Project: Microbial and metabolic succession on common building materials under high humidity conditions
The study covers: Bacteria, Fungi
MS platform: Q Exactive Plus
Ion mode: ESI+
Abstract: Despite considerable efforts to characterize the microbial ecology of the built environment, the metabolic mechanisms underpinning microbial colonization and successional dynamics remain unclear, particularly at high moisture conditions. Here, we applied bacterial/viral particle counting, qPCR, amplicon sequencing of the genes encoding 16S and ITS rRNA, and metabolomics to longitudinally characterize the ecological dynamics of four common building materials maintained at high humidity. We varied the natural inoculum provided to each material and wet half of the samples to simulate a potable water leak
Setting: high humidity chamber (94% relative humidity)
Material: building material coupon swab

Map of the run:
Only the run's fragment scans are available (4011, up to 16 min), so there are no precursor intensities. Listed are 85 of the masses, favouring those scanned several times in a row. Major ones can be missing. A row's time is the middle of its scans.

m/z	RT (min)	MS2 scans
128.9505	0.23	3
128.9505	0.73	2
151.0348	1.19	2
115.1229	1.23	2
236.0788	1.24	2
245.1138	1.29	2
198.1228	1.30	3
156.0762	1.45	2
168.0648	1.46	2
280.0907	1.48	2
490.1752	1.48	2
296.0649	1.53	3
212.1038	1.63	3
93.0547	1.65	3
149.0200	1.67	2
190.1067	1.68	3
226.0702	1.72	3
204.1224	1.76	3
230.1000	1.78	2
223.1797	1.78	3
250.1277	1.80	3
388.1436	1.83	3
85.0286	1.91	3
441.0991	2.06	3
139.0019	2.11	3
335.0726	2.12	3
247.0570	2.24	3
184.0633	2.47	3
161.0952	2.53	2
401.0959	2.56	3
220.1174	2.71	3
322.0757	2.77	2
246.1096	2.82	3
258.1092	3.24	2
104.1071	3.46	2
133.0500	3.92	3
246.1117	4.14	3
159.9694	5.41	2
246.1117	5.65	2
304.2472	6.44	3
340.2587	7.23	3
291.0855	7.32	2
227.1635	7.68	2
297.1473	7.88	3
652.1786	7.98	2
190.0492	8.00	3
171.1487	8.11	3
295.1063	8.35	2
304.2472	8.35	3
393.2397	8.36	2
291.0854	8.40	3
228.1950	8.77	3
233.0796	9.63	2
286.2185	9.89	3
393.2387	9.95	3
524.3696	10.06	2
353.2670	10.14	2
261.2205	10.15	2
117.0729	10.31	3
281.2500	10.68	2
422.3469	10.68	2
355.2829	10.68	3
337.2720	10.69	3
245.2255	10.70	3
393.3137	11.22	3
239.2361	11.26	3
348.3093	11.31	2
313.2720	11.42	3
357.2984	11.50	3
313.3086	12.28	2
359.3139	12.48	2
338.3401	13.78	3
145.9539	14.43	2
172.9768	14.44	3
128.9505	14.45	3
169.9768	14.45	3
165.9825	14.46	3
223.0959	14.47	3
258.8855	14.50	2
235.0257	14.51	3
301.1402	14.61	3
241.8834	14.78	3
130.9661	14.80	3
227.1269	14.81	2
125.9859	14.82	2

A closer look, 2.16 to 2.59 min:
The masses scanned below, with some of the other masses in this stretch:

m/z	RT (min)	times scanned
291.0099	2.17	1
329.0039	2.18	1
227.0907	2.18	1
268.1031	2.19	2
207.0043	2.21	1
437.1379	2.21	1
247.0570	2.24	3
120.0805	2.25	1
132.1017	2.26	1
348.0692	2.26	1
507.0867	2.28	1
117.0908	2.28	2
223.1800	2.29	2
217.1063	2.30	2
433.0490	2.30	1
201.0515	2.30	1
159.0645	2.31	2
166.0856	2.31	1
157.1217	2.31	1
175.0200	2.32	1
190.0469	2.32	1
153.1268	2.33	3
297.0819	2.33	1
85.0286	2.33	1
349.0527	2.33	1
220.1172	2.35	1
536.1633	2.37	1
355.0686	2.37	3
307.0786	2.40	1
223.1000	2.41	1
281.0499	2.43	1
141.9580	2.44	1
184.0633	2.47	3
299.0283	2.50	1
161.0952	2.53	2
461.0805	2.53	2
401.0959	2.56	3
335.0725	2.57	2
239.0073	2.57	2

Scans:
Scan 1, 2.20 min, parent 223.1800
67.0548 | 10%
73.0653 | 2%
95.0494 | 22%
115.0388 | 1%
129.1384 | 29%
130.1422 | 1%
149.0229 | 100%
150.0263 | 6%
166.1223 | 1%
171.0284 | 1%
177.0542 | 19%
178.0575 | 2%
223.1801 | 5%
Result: Ion formula C13H23N2O+; adduct and structure open. This scan alone may not settle the call. Much of the strong signal is not assigned to this ion.

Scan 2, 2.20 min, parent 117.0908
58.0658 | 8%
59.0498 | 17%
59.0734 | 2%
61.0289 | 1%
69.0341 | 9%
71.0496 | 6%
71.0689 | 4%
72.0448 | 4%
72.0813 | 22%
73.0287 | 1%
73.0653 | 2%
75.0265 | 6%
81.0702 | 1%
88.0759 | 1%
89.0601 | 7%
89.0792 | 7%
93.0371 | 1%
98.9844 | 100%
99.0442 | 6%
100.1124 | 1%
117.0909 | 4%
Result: Ion formula probably C6H13O2+. Much of the strong signal is not assigned to this ion.

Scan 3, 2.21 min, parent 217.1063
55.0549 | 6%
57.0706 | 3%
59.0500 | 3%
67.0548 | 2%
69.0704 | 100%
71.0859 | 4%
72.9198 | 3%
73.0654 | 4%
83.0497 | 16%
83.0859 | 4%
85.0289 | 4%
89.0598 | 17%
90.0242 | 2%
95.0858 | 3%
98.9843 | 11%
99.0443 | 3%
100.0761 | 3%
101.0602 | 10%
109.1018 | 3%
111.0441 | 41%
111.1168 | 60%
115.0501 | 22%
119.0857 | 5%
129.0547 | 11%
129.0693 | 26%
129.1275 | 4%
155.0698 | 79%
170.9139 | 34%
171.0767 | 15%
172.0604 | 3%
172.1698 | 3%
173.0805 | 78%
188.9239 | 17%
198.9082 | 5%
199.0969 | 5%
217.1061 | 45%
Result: C10H17O5+; most likely C10H16O5 as [M+H]+. No structure assigned. (p = 0.85).
Peak assignments: m/z 217.1061 C10H17O5+ (precursor); m/z 199.0969 C10H15O4+ loss of H2O; m/z 173.0805 C8H13O4+ loss of C2H4O; m/z 155.0698 C8H11O3+ loss of C2H6O2; m/z 129.0547 C6H9O3+ loss of C4H8O2; m/z 119.0857 C9H11+; m/z 111.1168 C8H15+; m/z 111.0441 C6H7O2+; m/z 101.0602 C5H9O2+; m/z 89.0598 C4H9O2+; m/z 85.0289 C4H5O2+; m/z 83.0859 C6H11+; m/z 83.0497 C5H7O+; m/z 73.0654 C4H9O+; m/z 69.0704 C5H9+; m/z 55.0549 C4H7+

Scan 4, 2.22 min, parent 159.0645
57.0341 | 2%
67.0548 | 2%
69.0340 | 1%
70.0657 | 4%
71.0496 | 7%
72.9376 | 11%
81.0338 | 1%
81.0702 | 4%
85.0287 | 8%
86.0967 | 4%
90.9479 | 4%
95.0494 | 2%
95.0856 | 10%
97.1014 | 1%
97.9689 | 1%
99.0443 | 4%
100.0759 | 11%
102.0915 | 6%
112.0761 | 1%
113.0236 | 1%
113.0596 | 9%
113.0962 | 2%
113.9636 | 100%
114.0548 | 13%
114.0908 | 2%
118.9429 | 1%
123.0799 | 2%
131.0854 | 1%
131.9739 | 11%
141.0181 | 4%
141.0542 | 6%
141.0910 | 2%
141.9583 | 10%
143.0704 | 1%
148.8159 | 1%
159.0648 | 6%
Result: Reads as inorganic or metal-containing ion. (p = 0.80)

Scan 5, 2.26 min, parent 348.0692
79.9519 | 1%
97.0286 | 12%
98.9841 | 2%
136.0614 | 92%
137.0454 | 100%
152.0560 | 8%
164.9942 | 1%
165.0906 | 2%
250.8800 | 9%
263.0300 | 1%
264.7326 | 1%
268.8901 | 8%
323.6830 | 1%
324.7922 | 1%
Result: [M+H]+ of C10H14N5O7P; probably adenosine 5'-monophosphate, Nc1ncnc2c1ncn2C1OC(COP(=O)(O)O)C(O)C1O or a near isomer. (p = 0.87). Class: Purine nucleotides.
Peak assignments: m/z 97.0286 C5H5O2+
Chance of each structure for C10H14N5O7P [M+H]+: adenosine 5'-monophosphate, Nc1ncnc2c1ncn2C1OC(COP(=O)(O)O)C(O)C1O, p=0.36; 2'-Adenylic acid, Nc1ncnc2c1ncn2C1OC(CO)C(O)C1OP(=O)(O)O, p=0.04; 3'-AMP, Nc1ncnc2c1ncn2C1OC(CO)C(OP(=O)(O)O)C1O, p=0.03; something else, p=0.57

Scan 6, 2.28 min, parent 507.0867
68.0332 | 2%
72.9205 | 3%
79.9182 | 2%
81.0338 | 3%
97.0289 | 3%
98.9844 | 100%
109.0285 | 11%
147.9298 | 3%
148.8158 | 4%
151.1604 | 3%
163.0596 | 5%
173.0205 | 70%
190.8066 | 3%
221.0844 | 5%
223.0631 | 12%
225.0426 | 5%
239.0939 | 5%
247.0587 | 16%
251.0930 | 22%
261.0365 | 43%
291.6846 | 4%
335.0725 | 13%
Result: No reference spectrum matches. No formula scored well. By mass alone: 109.0285 C6H5O2+.

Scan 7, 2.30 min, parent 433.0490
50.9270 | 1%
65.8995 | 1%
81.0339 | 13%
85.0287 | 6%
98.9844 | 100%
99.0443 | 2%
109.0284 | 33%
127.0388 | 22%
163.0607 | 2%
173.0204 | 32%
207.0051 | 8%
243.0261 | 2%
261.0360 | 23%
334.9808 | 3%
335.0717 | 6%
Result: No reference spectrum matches. No formula scored well. By mass alone: 109.0284 C6H5O2+, 85.0287 C4H5O2+, 81.0339 C5H5O+.

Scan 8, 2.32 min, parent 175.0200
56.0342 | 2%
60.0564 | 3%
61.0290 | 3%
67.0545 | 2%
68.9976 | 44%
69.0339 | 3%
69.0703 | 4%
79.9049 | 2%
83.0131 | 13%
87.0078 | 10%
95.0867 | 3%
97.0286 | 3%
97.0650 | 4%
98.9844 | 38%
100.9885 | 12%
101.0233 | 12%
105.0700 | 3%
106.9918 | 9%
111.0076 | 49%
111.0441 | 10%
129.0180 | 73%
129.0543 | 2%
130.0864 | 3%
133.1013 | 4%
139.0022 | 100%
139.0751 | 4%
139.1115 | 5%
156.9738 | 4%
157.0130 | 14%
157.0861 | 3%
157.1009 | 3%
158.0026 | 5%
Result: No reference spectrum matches. No formula scored well.

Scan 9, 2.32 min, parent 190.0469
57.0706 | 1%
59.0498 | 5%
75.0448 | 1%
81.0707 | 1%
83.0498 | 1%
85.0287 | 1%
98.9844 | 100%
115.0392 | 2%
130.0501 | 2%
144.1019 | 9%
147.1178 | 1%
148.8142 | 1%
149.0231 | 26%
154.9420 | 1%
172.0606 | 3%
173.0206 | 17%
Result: Ion formula probably C3H13NO6P+. (p = 0.52).
Peak assignments: m/z 173.0206 C3H10O6P+ loss of NH3; m/z 98.9844 H4O4P+ loss of C3H9NO2; m/z 59.0498 C3H7O+
Chance of each structure for C3H9O6P [M+NH4]+: Glycerol 3-phosphate, O=P(O)(O)OCC(O)CO, p=0.46; Glycerol 2-phosphate, O=P(O)(O)OC(CO)CO, p=0.04; something else, p=0.50

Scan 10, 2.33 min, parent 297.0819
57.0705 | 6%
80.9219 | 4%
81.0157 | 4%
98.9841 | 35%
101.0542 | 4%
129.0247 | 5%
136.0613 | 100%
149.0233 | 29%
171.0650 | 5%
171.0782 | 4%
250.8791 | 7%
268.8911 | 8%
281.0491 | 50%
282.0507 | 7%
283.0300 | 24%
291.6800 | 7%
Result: Reads as siloxane background ion. This scan alone may not settle the call. (p = 0.93)

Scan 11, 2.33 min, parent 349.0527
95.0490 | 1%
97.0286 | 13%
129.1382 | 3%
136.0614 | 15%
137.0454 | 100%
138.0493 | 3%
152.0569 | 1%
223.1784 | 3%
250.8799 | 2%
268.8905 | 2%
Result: Tentatively Inosine-5'-monophosphate, O=c1nc[nH]c2c1ncn2C1OC(COP(=O)(O)O)C(O)C1O (C10H13N4O8P, [M+H]+). (p = 0.51).
Peak assignments: m/z 136.0614 C4H10NO4+; m/z 97.0286 C5H5O2+
Chance of each structure for C10H13N4O8P [M+H]+: Inosine-5'-monophosphate, O=c1nc[nH]c2c1ncn2C1OC(COP(=O)(O)O)C(O)C1O, p=0.51; something else, p=0.49

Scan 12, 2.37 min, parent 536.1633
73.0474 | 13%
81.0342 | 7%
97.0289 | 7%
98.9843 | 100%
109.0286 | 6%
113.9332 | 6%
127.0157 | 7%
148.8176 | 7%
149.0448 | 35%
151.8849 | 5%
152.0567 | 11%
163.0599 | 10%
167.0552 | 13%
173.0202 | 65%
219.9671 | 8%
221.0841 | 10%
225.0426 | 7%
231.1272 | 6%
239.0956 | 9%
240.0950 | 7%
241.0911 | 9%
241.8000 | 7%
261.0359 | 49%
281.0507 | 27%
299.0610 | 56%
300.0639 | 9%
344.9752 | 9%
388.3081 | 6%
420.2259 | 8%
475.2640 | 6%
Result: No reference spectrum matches. No formula scored well. By mass alone: 109.0286 C6H5O2+, 97.0289 C5H5O2+, 81.0342 C5H5O+.

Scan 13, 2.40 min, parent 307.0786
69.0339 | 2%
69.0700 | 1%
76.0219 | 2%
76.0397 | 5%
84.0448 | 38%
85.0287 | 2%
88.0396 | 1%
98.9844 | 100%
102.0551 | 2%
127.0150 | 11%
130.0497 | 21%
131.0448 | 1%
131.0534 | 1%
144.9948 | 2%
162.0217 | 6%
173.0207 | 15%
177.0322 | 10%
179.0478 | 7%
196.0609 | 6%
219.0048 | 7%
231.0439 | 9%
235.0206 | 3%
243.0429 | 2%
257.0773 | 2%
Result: Ion formula probably C8H20O10P+. (p = 0.66).
Peak assignments: m/z 219.0048 C7H8O6P+; m/z 179.0478 C6H12O4P+; m/z 173.0207 C3H10O6P+; m/z 127.0150 C2H8O4P+; m/z 98.9844 H4O4P+
Chance of each structure for C8H19O10P [M+H]+: O=P(O)(OCC(O)CO)OCC(O)C(O)C(O)CO (in silico), p=0.20; something else, p=0.80

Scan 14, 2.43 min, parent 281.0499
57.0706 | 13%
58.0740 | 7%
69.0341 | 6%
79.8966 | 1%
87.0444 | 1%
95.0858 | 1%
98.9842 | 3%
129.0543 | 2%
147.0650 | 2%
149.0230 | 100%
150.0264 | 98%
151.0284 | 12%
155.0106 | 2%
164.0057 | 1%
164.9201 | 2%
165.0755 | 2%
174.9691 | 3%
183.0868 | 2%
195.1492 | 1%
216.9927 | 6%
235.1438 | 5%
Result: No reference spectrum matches. No formula scored well. By mass alone: 69.0341 C4H5O+, 57.0706 C4H9+.

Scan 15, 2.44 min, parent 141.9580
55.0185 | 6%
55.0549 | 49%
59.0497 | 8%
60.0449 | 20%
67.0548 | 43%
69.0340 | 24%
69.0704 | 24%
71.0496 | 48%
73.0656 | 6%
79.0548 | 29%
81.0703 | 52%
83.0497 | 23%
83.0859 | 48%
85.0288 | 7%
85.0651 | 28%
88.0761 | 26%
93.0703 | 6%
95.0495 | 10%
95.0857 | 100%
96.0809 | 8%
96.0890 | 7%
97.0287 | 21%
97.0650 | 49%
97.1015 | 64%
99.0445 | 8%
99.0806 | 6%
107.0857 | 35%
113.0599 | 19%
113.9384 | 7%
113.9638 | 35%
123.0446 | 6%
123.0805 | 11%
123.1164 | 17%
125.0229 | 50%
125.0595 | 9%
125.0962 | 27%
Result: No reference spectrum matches. No formula scored well. Neutral losses: CO to 113.9638.

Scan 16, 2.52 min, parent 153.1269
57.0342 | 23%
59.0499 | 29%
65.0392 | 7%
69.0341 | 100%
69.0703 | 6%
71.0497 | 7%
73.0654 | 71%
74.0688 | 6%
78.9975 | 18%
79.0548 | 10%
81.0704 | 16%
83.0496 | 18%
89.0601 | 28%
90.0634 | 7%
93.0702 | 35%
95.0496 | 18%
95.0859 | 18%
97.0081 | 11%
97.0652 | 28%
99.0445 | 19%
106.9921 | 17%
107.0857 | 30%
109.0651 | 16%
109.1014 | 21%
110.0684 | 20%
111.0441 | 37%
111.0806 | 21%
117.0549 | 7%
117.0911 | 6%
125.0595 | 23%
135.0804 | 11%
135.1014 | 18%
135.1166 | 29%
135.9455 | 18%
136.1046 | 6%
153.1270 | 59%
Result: C10H17O+; most likely C10H16O as [M+H]+. No structure assigned. (p = 0.74).
Peak assignments: m/z 153.1270 C10H17O+ (precursor); m/z 135.1166 C10H15+ loss of H2O; m/z 111.0806 C7H11O+ loss of C3H6; m/z 109.1014 C8H13+ loss of C2H4O; m/z 109.0651 C7H9O+ loss of C3H8; m/z 107.0857 C8H11+ loss of C2H6O; m/z 97.0652 C6H9O+ loss of C4H8; m/z 95.0859 C7H11+ loss of C3H6O; m/z 95.0496 C6H7O+ loss of C4H10; m/z 93.0702 C7H9+ loss of C3H8O; m/z 83.0496 C5H7O+ loss of C5H10; m/z 81.0704 C6H9+ loss of C4H8O; m/z 79.0548 C6H7+ loss of C4H10O; m/z 73.0654 C4H9O+ loss of C6H8; m/z 71.0497 C4H7O+ loss of C6H10; m/z 69.0703 C5H9+ loss of C5H8O; m/z 69.0341 C4H5O+ loss of C6H12; m/z 65.0392 C5H5+ loss of C5H12O; m/z 59.0499 C3H7O+ loss of C7H10; m/z 57.0342 C3H5O+ loss of C7H12
Chance of each structure for C10H16O [M+H]+: 1(7),8-p-Menthadien-2-ol, C=C1CCC(C(=C)C)CC1O, p=0.06; Myrtenol, CC1(C)C2CC=C(CO)C1C2, p=0.06; Verbenol, CC1=CC(O)C2CC1C2(C)C, p=0.06; Pinocarveol, C=C1C(O)CC2CC1C2(C)C, p=0.06; something else, p=0.76

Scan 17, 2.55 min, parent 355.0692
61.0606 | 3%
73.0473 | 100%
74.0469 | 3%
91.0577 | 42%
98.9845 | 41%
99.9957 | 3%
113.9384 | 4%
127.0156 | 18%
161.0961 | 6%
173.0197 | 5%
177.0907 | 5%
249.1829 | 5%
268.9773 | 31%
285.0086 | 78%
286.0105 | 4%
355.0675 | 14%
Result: Reads as siloxane background ion. (p = 0.95)

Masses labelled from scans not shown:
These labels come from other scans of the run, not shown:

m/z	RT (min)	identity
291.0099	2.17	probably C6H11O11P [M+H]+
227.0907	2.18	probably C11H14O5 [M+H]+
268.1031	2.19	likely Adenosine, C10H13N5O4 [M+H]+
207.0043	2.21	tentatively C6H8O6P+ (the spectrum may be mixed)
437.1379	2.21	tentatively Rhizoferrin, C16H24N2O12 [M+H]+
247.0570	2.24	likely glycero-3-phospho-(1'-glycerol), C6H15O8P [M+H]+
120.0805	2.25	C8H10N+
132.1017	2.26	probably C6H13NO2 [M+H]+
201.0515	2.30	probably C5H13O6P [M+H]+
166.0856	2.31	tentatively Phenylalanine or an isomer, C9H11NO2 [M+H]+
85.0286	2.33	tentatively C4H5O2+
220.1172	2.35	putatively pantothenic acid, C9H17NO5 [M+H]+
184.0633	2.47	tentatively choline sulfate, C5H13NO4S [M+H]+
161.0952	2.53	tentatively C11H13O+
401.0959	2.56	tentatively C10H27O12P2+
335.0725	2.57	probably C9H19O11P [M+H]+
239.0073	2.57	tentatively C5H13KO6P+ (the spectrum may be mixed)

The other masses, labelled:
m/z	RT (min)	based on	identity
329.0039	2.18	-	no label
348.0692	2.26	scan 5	likely adenosine 5'-monophosphate or an isomer, C10H14N5O7P [M+H]+
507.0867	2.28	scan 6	no label
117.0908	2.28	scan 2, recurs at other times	tentatively C6H13O2+ (the spectrum may be mixed) (perhaps background, or a peak's tail)
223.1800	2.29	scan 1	probably C13H23N2O+ (the spectrum may be mixed)
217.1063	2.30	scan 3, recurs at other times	probably C10H16O5 [M+H]+ (perhaps background, or a peak's tail)
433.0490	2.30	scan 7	no label
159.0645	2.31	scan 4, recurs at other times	probably an inorganic or metal-containing ion (perhaps background, or a peak's tail)
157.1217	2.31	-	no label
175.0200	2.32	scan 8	no label
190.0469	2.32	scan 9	tentatively C3H13NO6P+
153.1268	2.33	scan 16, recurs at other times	probably C10H16O [M+H]+ (perhaps background, or a peak's tail)
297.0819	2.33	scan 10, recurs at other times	probably a siloxane background ion (perhaps background, or a peak's tail)
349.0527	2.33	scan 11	tentatively Inosine-5'-monophosphate, C10H13N4O8P [M+H]+
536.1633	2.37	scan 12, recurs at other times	no label (perhaps background, or a peak's tail)
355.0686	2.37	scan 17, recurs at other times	probably a siloxane background ion (perhaps background, or a peak's tail)
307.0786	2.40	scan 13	tentatively C8H20O10P+
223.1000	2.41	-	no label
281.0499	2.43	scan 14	no label
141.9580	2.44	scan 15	no label
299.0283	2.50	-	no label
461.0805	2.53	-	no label